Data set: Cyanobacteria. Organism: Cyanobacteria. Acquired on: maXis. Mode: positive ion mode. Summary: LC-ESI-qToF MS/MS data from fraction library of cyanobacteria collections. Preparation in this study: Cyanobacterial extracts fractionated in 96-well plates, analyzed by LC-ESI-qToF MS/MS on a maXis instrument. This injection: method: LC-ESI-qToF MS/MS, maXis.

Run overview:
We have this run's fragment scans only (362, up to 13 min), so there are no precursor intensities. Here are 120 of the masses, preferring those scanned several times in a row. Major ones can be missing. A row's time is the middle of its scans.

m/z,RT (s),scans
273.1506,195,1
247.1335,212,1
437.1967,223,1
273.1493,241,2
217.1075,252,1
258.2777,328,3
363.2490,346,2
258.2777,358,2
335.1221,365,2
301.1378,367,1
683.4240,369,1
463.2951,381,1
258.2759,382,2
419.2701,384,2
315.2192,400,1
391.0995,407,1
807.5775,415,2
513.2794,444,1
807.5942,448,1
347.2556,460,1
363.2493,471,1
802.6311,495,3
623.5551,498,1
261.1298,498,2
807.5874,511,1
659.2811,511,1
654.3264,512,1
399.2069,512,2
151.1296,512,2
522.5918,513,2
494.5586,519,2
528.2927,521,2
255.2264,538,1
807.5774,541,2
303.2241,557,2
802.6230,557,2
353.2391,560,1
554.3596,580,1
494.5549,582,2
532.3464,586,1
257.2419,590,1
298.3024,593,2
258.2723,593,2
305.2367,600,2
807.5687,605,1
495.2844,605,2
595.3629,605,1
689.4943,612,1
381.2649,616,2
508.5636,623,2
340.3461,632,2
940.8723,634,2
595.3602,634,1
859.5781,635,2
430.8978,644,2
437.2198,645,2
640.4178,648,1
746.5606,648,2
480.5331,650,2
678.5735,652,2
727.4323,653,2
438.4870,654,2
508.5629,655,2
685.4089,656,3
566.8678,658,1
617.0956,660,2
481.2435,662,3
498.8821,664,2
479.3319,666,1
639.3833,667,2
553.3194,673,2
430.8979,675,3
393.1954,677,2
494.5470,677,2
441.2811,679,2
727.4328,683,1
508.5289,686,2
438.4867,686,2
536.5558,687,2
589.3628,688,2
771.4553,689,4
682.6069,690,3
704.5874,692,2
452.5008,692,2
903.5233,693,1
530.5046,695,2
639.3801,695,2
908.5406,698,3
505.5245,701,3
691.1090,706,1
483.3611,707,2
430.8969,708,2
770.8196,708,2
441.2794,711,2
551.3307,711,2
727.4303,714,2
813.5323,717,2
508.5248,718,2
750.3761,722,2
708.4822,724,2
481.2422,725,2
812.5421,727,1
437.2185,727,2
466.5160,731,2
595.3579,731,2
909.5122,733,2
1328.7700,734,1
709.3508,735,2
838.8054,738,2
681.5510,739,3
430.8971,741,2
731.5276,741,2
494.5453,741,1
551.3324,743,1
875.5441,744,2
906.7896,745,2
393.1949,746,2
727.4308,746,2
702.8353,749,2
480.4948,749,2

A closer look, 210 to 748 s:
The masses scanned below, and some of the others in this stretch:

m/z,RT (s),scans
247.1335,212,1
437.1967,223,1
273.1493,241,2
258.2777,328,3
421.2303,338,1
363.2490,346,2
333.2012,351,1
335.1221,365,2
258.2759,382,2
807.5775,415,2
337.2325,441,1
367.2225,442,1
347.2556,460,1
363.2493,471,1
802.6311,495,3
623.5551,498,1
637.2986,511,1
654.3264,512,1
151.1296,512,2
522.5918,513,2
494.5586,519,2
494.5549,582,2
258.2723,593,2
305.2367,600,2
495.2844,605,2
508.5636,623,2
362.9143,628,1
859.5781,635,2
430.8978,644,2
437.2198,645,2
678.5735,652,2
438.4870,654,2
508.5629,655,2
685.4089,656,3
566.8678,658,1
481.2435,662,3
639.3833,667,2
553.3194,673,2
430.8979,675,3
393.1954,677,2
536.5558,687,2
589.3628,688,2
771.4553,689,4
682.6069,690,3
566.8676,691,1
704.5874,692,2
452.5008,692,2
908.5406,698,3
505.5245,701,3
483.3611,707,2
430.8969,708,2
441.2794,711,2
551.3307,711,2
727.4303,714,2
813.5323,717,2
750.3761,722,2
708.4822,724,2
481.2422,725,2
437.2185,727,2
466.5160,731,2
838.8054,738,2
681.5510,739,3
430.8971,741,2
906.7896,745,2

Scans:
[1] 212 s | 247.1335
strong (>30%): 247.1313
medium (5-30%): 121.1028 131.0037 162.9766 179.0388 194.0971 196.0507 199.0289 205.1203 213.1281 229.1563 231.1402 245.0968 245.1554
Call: Tentative composition C15H19O3+.

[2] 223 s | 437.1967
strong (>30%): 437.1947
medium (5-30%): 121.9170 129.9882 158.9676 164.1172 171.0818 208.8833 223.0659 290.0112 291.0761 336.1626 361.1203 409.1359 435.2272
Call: Tentative composition C24H30NaO6+. This ion alone may not settle the call.

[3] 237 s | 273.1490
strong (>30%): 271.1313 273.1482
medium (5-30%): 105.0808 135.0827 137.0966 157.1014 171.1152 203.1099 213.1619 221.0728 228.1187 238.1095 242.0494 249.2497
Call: Tentative composition C17H21O3+.

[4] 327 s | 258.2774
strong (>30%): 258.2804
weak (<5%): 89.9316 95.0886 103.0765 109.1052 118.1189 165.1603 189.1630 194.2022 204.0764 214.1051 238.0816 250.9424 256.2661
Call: Tentative composition C16H36NO+. A better scan would help confirm this.

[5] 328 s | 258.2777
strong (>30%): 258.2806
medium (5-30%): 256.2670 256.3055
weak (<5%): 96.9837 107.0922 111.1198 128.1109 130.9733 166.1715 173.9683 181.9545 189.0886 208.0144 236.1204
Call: Tentative composition C16H36NO+. A better scan would help confirm this.

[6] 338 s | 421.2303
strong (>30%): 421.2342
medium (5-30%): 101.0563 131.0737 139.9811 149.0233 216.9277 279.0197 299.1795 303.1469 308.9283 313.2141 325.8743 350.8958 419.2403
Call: Tentative composition C18H39NaO7P+. A better scan would help confirm this.

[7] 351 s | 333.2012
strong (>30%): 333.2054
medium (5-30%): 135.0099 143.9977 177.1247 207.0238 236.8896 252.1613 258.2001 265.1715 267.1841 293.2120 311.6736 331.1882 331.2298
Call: Tentative composition C18H30NaO4+. A better scan would help confirm this.

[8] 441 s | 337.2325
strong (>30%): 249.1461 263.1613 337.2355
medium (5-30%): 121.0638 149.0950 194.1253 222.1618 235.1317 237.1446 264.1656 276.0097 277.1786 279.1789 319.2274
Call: Tentative composition C18H34NaO4+. A better scan would help confirm this. Estimated probability 0.68.
Peak assignments: 235.1317 C12H20NaO3+ (C6H14O lost); 237.1446 C12H22NaO3+ (C6H12O lost); 249.1461 C13H22NaO3+ (C5H12O lost); 263.1613 C14H24NaO3+ (C4H10O lost); 277.1786 C15H26NaO3+ (C3H8O lost); 319.2274 C18H32NaO3+ (H2O lost); 337.2355 C18H34NaO4+ precursor

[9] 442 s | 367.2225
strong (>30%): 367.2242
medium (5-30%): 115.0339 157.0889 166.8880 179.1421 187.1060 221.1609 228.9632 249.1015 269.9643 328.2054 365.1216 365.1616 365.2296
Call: Tentative composition C22H32NaO3+. This ion alone may not settle the call.

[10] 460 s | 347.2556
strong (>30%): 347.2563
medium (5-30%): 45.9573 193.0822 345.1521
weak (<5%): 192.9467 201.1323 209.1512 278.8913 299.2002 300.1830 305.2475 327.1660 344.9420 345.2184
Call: Tentative composition C22H35O3+. This ion alone may not settle the call.

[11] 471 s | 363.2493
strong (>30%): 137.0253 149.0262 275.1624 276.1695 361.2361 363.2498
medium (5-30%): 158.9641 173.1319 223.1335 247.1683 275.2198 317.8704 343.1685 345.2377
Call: Ion formula C20H36NaO4+; adduct and structure open. A better scan would help confirm this.

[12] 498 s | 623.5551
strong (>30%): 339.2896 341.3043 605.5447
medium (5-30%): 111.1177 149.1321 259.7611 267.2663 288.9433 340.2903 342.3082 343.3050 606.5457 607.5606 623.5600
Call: Likely formula C39H74O5 ([M+H]+, ion C39H75O5+). Estimated probability 0.89. Class: Glycerolipids.
Peak assignments: 111.1177 C8H15+; 149.1321 C11H17+; 267.2663 C18H35O+; 339.2896 C21H39O3+; 341.3043 C21H41O3+; 605.5447 C39H73O4+ (H2O lost); 623.5600 C39H75O5+ precursor

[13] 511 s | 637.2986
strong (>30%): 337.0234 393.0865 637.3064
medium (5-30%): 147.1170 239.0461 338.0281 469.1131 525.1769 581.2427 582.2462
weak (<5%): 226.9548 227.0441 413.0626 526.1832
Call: Tentative composition C33H51O8P2+. Estimated probability 0.58.
Ranked candidates for C33H50O8P2 [M+H]+: CC(C)(C)c1ccc(OP2(=O)OCC3(CO2)COP(=O)(Oc2ccc(C(C)(C)C)cc2C(C)(C)C)OC3)c(C(C)(C)C)c1: 0.47; none of these: 0.53
Peak assignments: 147.1170 C11H15+; 227.0441 C10H12O4P+; 393.0865 C15H23O8P2+; 469.1131 C21H27O8P2+ (C12H24 lost); 525.1769 C25H35O8P2+ (C8H16 lost); 581.2427 C29H43O8P2+ (C4H8 lost); 637.3064 C33H51O8P2+ precursor

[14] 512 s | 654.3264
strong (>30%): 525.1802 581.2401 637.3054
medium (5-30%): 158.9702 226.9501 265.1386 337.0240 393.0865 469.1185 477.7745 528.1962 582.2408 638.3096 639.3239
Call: Tentative composition C33H54NO8P2+. The call may need more than this one scan. Estimated probability 0.50.
Ranked candidates for C33H50O8P2 [M+NH4]+: CC(C)(C)c1ccc(OP2(=O)OCC3(CO2)COP(=O)(Oc2ccc(C(C)(C)C)cc2C(C)(C)C)OC3)c(C(C)(C)C)c1: 0.25; none of these: 0.75
Peak assignments: 393.0865 C15H23O8P2+; 469.1185 C21H27O8P2+ (C12H27N lost); 525.1802 C25H35O8P2+ (C8H19N lost); 528.1962 C24H36NO8P2+ (C9H18 lost); 581.2401 C29H43O8P2+ (C4H11N lost); 637.3054 C33H51O8P2+ (NH3 lost)

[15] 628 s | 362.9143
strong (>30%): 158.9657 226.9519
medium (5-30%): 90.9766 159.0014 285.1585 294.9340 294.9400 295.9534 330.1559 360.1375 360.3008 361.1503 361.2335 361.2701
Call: Likely inorganic or metal-containing ion. Estimated probability 0.80.

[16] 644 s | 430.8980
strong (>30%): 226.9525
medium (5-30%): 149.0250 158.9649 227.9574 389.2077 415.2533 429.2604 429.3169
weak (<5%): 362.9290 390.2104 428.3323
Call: Likely inorganic or metal-containing ion. A better scan would help confirm this. Estimated probability 0.58.

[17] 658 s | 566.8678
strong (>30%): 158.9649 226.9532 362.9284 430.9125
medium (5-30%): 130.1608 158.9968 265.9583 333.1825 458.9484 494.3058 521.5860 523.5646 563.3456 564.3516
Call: Likely inorganic or metal-containing ion. A better scan would help confirm this. Estimated probability 0.69.

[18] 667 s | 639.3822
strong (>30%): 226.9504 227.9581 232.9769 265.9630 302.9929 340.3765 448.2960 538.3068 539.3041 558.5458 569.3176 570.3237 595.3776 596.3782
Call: Tentative composition C36H56NaO8+. A better scan would help confirm this.

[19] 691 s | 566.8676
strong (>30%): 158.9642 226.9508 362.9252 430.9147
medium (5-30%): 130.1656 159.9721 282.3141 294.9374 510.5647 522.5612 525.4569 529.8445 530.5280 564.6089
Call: Likely inorganic or metal-containing ion. A better scan would help confirm this. Estimated probability 0.63.

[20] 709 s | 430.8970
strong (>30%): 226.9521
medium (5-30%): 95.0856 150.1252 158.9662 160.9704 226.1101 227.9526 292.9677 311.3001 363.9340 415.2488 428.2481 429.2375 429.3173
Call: Likely inorganic or metal-containing ion. A better scan would help confirm this. Estimated probability 0.69.

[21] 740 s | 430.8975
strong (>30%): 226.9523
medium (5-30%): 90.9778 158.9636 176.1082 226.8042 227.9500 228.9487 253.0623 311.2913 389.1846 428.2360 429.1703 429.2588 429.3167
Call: Likely inorganic or metal-containing ion. A better scan would help confirm this. Estimated probability 0.61.

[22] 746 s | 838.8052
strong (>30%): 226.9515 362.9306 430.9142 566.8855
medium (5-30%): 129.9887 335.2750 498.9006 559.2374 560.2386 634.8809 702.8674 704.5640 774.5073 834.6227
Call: Probably not a sample metabolite as such: salt cluster ion, C9H11N2O25Na11K+. A better scan would help confirm this. Estimated probability 0.59.

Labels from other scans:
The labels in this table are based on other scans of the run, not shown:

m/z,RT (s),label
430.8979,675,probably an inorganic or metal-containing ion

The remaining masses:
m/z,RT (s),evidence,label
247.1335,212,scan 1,tentatively C15H19O3+
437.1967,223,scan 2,tentatively C24H30NaO6+
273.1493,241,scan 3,tentatively C17H21O3+
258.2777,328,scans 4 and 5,tentatively C16H36NO+
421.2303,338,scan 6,tentatively C18H39NaO7P+
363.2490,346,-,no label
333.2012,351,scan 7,tentatively C18H30NaO4+
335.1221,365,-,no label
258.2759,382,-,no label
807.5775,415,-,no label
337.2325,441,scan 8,tentatively C18H34NaO4+
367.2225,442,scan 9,tentatively C22H32NaO3+
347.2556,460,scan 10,tentatively C22H35O3+
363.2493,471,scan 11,probably C20H36NaO4+
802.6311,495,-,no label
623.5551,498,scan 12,probably C39H74O5 [M+H]+
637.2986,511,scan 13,tentatively C33H51O8P2+
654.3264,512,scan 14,tentatively C33H54NO8P2+
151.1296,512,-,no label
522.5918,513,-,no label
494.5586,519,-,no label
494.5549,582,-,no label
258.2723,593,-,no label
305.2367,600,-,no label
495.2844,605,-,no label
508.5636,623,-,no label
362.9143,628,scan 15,probably an inorganic or metal-containing ion
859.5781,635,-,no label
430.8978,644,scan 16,probably an inorganic or metal-containing ion
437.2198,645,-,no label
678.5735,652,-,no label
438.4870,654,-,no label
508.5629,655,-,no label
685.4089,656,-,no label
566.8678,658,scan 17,probably an inorganic or metal-containing ion
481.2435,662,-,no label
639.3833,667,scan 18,tentatively C36H56NaO8+
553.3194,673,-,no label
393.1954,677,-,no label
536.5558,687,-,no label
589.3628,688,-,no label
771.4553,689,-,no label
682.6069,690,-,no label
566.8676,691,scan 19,probably an inorganic or metal-containing ion
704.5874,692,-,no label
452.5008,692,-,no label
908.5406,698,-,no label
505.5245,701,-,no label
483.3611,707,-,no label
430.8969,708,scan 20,probably an inorganic or metal-containing ion
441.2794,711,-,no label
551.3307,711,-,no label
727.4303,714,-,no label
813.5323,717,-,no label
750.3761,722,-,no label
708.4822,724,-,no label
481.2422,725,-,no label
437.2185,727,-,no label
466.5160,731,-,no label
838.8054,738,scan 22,probably a salt cluster ion
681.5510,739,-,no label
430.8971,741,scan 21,probably an inorganic or metal-containing ion
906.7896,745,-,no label